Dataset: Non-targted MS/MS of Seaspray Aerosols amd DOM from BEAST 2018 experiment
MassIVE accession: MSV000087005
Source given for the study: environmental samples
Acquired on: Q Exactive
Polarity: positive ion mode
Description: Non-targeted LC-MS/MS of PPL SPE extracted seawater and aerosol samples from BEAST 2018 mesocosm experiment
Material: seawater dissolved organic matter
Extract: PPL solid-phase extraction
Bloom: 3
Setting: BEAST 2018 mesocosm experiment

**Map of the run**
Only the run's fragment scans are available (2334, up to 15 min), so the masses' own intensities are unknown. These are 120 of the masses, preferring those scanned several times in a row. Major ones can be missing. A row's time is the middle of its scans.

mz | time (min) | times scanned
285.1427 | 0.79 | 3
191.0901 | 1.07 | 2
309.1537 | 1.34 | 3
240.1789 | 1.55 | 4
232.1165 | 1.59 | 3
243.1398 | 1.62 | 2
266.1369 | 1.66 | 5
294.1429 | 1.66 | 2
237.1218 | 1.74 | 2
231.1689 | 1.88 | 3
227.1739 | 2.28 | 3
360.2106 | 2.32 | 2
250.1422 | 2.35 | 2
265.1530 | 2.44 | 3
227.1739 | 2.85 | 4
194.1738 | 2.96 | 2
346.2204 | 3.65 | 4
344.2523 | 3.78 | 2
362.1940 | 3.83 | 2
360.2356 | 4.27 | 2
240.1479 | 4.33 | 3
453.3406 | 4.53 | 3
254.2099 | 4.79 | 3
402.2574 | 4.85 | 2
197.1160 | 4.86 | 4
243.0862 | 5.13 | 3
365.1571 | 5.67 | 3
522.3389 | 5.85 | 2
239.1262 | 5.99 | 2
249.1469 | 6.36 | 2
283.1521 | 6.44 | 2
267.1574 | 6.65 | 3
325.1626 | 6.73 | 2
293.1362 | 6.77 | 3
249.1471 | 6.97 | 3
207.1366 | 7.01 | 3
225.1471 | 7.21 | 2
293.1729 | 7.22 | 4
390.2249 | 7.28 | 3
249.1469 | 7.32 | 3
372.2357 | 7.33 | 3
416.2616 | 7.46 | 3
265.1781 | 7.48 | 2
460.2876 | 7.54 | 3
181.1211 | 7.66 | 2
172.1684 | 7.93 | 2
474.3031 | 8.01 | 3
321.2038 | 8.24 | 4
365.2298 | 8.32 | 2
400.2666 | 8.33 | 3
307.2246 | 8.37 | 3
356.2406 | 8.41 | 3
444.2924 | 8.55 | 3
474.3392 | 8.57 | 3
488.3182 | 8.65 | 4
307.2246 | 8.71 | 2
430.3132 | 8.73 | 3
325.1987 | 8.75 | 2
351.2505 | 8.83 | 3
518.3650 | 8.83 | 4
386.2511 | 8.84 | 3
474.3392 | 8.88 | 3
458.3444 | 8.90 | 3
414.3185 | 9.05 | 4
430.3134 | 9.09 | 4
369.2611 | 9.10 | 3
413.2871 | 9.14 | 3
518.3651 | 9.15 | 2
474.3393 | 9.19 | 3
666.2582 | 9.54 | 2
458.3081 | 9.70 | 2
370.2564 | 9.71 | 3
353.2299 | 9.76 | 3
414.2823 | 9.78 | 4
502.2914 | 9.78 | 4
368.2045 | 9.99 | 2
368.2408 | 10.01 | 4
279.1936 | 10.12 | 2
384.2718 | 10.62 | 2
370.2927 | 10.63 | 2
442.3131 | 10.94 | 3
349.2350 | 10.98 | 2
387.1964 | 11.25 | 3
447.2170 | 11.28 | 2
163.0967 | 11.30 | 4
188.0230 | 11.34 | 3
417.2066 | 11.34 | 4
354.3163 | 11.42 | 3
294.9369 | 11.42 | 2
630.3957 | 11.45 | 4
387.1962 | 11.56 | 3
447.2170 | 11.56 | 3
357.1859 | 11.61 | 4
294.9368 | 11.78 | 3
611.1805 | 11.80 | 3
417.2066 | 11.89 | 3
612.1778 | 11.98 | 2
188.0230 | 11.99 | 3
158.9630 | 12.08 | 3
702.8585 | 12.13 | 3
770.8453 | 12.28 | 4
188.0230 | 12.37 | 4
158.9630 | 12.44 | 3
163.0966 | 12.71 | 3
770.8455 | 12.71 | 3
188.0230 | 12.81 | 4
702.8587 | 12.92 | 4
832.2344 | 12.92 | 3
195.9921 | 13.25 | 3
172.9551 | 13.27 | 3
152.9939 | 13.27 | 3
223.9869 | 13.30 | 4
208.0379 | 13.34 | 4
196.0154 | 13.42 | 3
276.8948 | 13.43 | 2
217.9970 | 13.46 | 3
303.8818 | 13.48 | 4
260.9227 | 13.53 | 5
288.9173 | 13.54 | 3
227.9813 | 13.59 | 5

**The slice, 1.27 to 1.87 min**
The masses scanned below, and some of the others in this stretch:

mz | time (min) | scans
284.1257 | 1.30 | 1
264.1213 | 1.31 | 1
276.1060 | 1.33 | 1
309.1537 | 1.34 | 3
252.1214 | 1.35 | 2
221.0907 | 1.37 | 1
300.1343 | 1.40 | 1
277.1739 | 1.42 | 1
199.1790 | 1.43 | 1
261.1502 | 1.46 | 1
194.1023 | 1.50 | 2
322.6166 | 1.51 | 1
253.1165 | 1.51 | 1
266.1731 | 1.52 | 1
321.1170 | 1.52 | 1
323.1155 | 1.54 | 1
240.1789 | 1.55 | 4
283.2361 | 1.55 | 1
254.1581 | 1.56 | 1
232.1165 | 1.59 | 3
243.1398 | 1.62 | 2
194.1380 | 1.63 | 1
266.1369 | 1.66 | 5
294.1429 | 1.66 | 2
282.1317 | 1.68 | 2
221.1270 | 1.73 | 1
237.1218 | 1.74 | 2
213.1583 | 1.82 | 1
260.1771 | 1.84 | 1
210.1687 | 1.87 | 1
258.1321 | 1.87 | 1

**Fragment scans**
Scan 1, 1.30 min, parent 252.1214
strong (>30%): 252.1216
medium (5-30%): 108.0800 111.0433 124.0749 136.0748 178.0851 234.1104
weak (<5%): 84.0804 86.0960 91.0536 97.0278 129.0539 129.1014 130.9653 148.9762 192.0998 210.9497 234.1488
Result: The ion is C13H18NO4+.
Peaks:
- 252.1216 C13H18NO4+ precursor
- 234.1104 C13H16NO3+
- 192.0998 C11H14NO2+
- 178.0851 C10H12NO2+
- 136.0748 C8H10NO+
- 129.0539 C6H9O3+
- 124.0749 C7H10NO+
- 111.0433 C6H7O2+
- 108.0800 C7H10N+
- 97.0278 C5H5O2+
- 91.0536 C7H7+
- 86.0960 C5H12N+
- 84.0804 C5H10N+

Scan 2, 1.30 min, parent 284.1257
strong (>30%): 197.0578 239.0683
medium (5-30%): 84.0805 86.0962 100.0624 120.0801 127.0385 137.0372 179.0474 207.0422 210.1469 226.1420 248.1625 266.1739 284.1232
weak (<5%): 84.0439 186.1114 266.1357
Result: Losses from the precursor: C2H7N to 239.0683. Fragments with one fitting formula: 127.0385 C6H7O3+, 120.0801 C8H10N+, 86.0962 C5H12N+, 84.0805 C5H10N+. Formula candidates: C9H22N3O5S+ 0.30. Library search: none.

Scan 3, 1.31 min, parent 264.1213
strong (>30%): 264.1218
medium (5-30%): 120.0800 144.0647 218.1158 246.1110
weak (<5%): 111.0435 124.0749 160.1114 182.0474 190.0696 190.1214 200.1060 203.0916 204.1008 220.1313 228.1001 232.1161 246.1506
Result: The ion is C14H18NO4+.
Peaks:
- 264.1218 C14H18NO4+ precursor
- 246.1110 C14H16NO3+
- 228.1001 C14H14NO2+
- 220.1313 C13H18NO2+
- 218.1158 C13H16NO2+
- 204.1008 C12H14NO2+
- 200.1060 C13H14NO+
- 190.1214 C12H16NO+
- 160.1114 C11H14N+
- 144.0647 C6H10NO3+
- 124.0749 C7H10NO+
- 120.0800 C8H10N+
- 111.0435 C6H7O2+

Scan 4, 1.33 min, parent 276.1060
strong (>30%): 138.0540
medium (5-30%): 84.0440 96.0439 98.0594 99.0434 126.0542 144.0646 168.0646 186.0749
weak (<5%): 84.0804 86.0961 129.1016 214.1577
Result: The ion is C11H18NO7+. Class: Organooxygen compounds.
Peaks:
- 186.0749 C8H12NO4+
- 168.0646 C8H10NO3+
- 144.0646 C6H10NO3+
- 138.0540 C7H8NO2+
- 126.0542 C6H8NO2+
- 99.0434 C5H7O2+
- 98.0594 C5H8NO+
- 96.0439 C5H6NO+
- 84.0440 C4H6NO+

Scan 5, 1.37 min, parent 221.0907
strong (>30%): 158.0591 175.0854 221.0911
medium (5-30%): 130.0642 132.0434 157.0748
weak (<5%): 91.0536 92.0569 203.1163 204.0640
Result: Tentatively Oxindolylalanine, NC(CC1C(=O)Nc2ccccc21)C(=O)O (C11H12N2O3, [M+H]+). Class: Indoles and derivatives.
Chance of each structure for C11H12N2O3 [M+H]+:
- Oxindolylalanine, NC(CC1C(=O)Nc2ccccc21)C(=O)O 0.64
- O=C(O)C1CC2c3ccccc3NOC2N1 0.04
- 2-(3-amino-2-oxo-3,4-dihydro-1H-quinolin-4-yl)acetic acid, NC1C(=O)Nc2ccccc2C1CC(=O)O 0.04
- O=C(O)C1CC2(O)c3ccccc3NC2N1 0.03
- none of these 0.25
Peaks:
- 221.0911 C11H13N2O3+ precursor
- 175.0854 C10H11N2O+
- 158.0591 C10H8NO+
- 157.0748 C10H9N2+
- 132.0434 C8H6NO+
- 130.0642 C9H8N+

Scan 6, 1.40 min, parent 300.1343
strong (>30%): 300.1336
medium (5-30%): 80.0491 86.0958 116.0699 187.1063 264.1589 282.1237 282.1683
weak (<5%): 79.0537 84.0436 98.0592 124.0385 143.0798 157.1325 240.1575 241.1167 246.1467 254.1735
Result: Ion formula probably C15H23ClNO3+. A better scan would help confirm this.
Peaks:
- 300.1336 C15H23ClNO3+ precursor
- 282.1237 C15H21ClNO2+
- 246.1467 C15H20NO2+
- 240.1575 C13H22NO3+
- 124.0385 C6H6NO2+
- 116.0699 C5H10NO2+
- 98.0592 C5H8NO+
- 86.0958 C5H12N+
- 84.0436 C4H6NO+
- 80.0491 C5H6N+
- 79.0537 C6H7+

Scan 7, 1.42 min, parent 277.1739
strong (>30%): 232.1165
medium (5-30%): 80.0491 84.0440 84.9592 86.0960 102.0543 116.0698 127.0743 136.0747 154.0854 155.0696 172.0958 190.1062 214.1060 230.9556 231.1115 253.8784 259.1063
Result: Ion formula probably C12H25N2O5+. This spectrum alone may not be enough to confirm it.
Peaks:
- 232.1165 C10H18NO5+
- 214.1060 C10H16NO4+
- 190.1062 C8H16NO4+
- 172.0958 C8H14NO3+
- 136.0747 C8H10NO+
- 127.0743 C7H11O2+
- 116.0698 C5H10NO2+
- 102.0543 C4H8NO2+
- 86.0960 C5H12N+
- 84.0440 C4H6NO+
- 80.0491 C5H6N+

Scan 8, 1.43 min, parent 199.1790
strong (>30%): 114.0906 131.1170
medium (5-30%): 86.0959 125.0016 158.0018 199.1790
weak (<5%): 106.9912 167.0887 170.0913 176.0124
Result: Likely formula C11H22N2O ([M+H]+, ion C11H23N2O+).
Chance of each structure for C11H22N2O [M+H]+:
- CC(=O)NCCCCNC1CCCC1 0.16
- none of these 0.84
Peaks:
- 199.1790 C11H23N2O+ precursor
- 131.1170 C6H15N2O+
- 114.0906 C6H12NO+
- 86.0959 C5H12N+

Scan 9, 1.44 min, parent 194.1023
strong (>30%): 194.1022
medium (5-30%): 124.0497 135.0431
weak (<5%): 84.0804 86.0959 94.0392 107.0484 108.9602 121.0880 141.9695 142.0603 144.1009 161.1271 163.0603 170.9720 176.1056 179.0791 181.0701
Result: Likely formula C8H11N5O ([M+H]+, ion C8H12N5O+).

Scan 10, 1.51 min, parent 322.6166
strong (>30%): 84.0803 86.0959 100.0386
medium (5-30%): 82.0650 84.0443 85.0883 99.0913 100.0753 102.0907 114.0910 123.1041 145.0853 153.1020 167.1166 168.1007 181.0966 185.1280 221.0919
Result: Fragments with one fitting formula: 114.0910 C6H12NO+, 102.0907 C5H12NO+, 100.0753 C5H10NO+, 100.0386 C4H6NO2+, 99.0913 C5H11N2+, 86.0959 C5H12N+, 84.0803 C5H10N+, 82.0650 C5H8N+. Commonly read as 86.0959 (leucine or isoleucine immonium), 84.0803 (lysine or pipecolate immonium), though other structures fit. Formula: undetermined. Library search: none.

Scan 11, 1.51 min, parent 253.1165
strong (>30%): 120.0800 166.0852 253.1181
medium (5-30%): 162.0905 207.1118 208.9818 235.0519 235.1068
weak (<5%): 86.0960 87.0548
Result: [M+H]+ of C12H16N2O4; probably Ser-phe, NC(CO)C(=O)NC(Cc1ccccc1)C(=O)O or a near isomer. Class: Carboxylic acids and derivatives.
Peaks:
- 253.1181 C12H17N2O4+ precursor
- 235.1068 C12H15N2O3+
- 207.1118 C11H15N2O2+
- 166.0852 C9H12NO2+
- 162.0905 C10H12NO+
- 120.0800 C8H10N+
- 86.0960 C5H12N+

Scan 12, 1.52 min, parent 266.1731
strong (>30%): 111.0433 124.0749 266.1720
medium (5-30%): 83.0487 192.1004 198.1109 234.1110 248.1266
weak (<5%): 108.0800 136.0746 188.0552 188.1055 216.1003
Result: The ion is C15H24NO3+.
Peaks:
- 266.1720 C15H24NO3+ precursor
- 198.1109 C10H16NO3+
- 192.1004 C11H14NO2+
- 188.1055 C12H14NO+
- 124.0749 C7H10NO+
- 111.0433 C6H7O2+
- 83.0487 C5H7O+

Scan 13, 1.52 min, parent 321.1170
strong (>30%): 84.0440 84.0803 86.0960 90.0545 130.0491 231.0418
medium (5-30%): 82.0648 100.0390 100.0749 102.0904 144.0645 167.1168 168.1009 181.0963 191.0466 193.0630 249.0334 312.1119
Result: Formula candidates: C14H17N4O5+ 0.64. If right, neutral C14H16N4O5, [M+H]+. If C14H17N4O5+: assigned product ions: 181.0963 C9H13N2O2+, 168.1009 C9H14NO2+, 144.0645 C6H10NO3+, 130.0491 C5H8NO3+, 102.0904 C5H12NO+, 100.0749 C5H10NO+, 100.0390 C4H6NO2+, 90.0545 C3H8NO2+, 86.0960 C5H12N+, 84.0803 C5H10N+, 84.0440 C4H6NO+, 82.0648 C5H8N+. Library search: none.

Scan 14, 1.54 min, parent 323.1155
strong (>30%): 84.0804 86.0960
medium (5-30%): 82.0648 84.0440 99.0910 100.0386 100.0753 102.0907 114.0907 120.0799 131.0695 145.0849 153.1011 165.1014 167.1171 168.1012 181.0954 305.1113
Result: Fragments with one fitting formula: 168.1012 C9H14NO2+, 167.1171 C9H15N2O+, 165.1014 C9H13N2O+, 153.1011 C8H13N2O+, 145.0849 C7H13O3+, 131.0695 C6H11O3+, 120.0799 C8H10N+, 114.0907 C6H12NO+, 102.0907 C5H12NO+, 100.0753 C5H10NO+, 100.0386 C4H6NO2+, 99.0910 C5H11N2+, 86.0960 C5H12N+, 84.0804 C5H10N+, 84.0440 C4H6NO+, 82.0648 C5H8N+. Commonly read as 86.0960 (leucine or isoleucine immonium), 84.0804 (lysine or pipecolate immonium), though other structures fit. Formula candidates: C14H19N4O3S+ 0.11. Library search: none.

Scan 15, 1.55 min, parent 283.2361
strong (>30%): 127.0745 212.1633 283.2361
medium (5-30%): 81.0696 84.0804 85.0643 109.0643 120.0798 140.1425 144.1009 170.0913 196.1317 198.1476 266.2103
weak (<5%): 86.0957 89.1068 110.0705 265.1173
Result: Ion formula probably C16H31N2O2+.
Peaks:
- 283.2361 C16H31N2O2+ precursor
- 266.2103 C16H28NO2+
- 212.1633 C12H22NO2+
- 198.1476 C11H20NO2+
- 196.1317 C11H18NO2+
- 144.1009 C7H14NO2+
- 140.1425 C9H18N+
- 127.0745 C7H11O2+
- 120.0798 C8H10N+
- 109.0643 C7H9O+
- 89.1068 C4H13N2+
- 86.0957 C5H12N+
- 85.0643 C5H9O+
- 84.0804 C5H10N+
- 81.0696 C6H9+

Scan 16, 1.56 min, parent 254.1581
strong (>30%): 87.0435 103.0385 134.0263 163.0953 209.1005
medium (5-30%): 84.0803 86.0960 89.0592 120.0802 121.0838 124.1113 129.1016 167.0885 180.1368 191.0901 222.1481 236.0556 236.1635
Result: The ion is C10H24NO6+.
Peaks:
- 209.1005 C8H17O6+
- 191.0901 C8H15O5+
- 163.0953 C7H15O4+
- 103.0385 C4H7O3+
- 89.0592 C4H9O2+
- 87.0435 C4H7O2+

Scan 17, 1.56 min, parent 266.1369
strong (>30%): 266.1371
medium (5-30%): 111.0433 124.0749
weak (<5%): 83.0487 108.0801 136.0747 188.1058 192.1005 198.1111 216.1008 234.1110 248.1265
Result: The ion is C14H20NO4+.
Peaks:
- 266.1371 C14H20NO4+ precursor
- 248.1265 C14H18NO3+
- 234.1110 C13H16NO3+
- 216.1008 C13H14NO2+
- 192.1005 C11H14NO2+
- 188.1058 C12H14NO+
- 124.0749 C7H10NO+
- 111.0433 C6H7O2+
- 83.0487 C5H7O+

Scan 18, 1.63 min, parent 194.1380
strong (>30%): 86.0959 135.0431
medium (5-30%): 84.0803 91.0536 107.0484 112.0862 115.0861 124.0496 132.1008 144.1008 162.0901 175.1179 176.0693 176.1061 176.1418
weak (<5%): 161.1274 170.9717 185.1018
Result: Fragments with one fitting formula: 132.1008 C6H14NO2+, 115.0861 C5H11N2O+, 112.0862 C5H10N3+, 86.0959 C5H12N+. Commonly read as 86.0959 (leucine or isoleucine immonium), though other structures fit. Formula: undetermined. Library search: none.

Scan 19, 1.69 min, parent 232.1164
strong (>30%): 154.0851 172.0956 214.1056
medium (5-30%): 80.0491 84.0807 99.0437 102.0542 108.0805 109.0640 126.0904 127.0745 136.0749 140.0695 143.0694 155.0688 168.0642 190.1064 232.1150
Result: Likely formula C10H17NO5 ([M+H]+, ion C10H18NO5+).
Peaks:
- 232.1150 C10H18NO5+ precursor
- 214.1056 C10H16NO4+
- 190.1064 C8H16NO4+
- 172.0956 C8H14NO3+
- 168.0642 C8H10NO3+
- 155.0688 C8H11O3+
- 154.0851 C8H12NO2+
- 143.0694 C7H11O3+
- 140.0695 C7H10NO2+
- 136.0749 C8H10NO+
- 127.0745 C7H11O2+
- 126.0904 C7H12NO+
- 109.0640 C7H9O+
- 108.0805 C7H10N+
- 102.0542 C4H8NO2+
- 99.0437 C5H7O2+
- 84.0807 C5H10N+
- 80.0491 C5H6N+

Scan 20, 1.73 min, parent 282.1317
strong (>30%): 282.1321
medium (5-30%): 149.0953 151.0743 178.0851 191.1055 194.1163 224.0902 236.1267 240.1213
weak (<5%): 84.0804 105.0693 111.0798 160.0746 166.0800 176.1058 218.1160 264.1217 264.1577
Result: Likely formula C14H19NO5 ([M+H]+, ion C14H20NO5+). Class: Carboxylic acids and derivatives.
Chance of each structure for C14H19NO5 [M+H]+:
- CC(=O)C=CC=C(C)C1CNC(C(=O)O)C1CC(=O)O (in silico) 0.22
- none of these 0.78
Peaks:
- 282.1321 C14H20NO5+ precursor
- 264.1217 C14H18NO4+
- 240.1213 C12H18NO4+
- 236.1267 C13H18NO3+
- 224.0902 C11H14NO4+
- 218.1160 C13H16NO2+
- 194.1163 C11H16NO2+
- 191.1055 C12H15O2+
- 178.0851 C10H12NO2+
- 176.1058 C11H14NO+
- 160.0746 C10H10NO+
- 151.0743 C9H11O2+
- 149.0953 C10H13O+
- 111.0798 C7H11O+
- 105.0693 C8H9+
- 84.0804 C5H10N+

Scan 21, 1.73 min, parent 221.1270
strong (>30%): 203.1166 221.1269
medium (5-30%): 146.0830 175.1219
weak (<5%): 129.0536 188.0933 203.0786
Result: Likely formula C12H16N2O2 ([M+H]+, ion C12H17N2O2+).
Peaks:
- 221.1269 C12H17N2O2+ precursor
- 203.1166 C12H15N2O+
- 175.1219 C11H15N2+
- 146.0830 C9H10N2+•

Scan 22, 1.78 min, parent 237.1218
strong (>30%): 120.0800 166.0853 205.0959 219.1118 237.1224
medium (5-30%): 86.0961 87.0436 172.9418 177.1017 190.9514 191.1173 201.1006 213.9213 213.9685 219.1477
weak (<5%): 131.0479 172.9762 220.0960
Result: The ion is C12H17N2O3+.
Peaks:
- 237.1224 C12H17N2O3+ precursor
- 220.0960 C12H14NO3+
- 219.1118 C12H15N2O2+
- 205.0959 C11H13N2O2+
- 201.1006 C12H13N2O+
- 191.1173 C11H15N2O+
- 177.1017 C10H13N2O+
- 166.0853 C9H12NO2+
- 131.0479 C9H7O+
- 120.0800 C8H10N+
- 87.0436 C4H7O2+
- 86.0961 C5H12N+

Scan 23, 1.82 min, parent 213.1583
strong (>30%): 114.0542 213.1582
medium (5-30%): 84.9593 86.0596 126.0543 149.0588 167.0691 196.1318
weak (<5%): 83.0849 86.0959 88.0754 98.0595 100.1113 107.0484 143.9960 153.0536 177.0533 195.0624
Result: The ion is C11H21N2O2+.
Peaks:
- 213.1582 C11H21N2O2+ precursor
- 196.1318 C11H18NO2+
- 126.0543 C6H8NO2+
- 114.0542 C5H8NO2+
- 107.0484 C7H7O+
- 100.1113 C6H14N+
- 98.0595 C5H8NO+
- 88.0754 C4H10NO+
- 86.0959 C5H12N+
- 86.0596 C4H8NO+
- 83.0849 C6H11+

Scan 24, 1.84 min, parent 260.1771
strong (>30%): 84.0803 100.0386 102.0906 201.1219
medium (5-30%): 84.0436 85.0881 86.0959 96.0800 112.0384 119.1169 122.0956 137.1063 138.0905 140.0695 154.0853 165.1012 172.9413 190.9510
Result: Fragments with one fitting formula: 119.1169 C5H15N2O+, 102.0906 C5H12NO+, 96.0800 C6H10N+, 86.0959 C5H12N+, 84.0803 C5H10N+, 84.0436 C4H6NO+. Commonly read as 84.0803 (lysine or pipecolate immonium), though other structures fit. Formula: undetermined. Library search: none.

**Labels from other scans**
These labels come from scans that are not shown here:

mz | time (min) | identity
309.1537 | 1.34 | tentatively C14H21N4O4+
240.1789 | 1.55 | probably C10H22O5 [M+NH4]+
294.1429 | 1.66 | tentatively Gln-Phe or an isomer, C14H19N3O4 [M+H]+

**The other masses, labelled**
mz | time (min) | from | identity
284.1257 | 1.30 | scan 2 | unassigned
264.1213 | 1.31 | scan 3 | C14H18NO4+
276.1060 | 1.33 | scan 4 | C11H18NO7+
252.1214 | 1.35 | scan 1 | C13H18NO4+
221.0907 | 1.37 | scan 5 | tentatively Oxindolylalanine, C11H12N2O3 [M+H]+
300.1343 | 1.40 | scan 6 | tentatively C15H23ClNO3+
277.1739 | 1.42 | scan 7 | tentatively C12H25N2O5+
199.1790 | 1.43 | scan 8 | probably C11H22N2O [M+H]+
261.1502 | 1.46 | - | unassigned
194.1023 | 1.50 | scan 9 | probably C8H11N5O [M+H]+
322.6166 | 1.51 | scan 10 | unassigned
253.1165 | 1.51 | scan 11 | likely Ser-phe or an isomer, C12H16N2O4 [M+H]+
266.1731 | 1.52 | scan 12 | C15H24NO3+
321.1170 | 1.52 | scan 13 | unassigned
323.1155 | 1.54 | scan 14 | unassigned
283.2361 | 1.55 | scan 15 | tentatively C16H31N2O2+
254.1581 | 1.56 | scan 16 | C10H24NO6+
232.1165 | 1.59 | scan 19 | probably C10H17NO5 [M+H]+
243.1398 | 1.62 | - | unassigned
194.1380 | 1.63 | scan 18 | unassigned
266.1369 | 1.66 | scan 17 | C14H20NO4+
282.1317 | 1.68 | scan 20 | probably C14H19NO5 [M+H]+
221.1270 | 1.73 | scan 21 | probably C12H16N2O2 [M+H]+
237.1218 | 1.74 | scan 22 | C12H17N2O3+
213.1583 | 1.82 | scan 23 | C11H21N2O2+
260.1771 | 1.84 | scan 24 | unassigned
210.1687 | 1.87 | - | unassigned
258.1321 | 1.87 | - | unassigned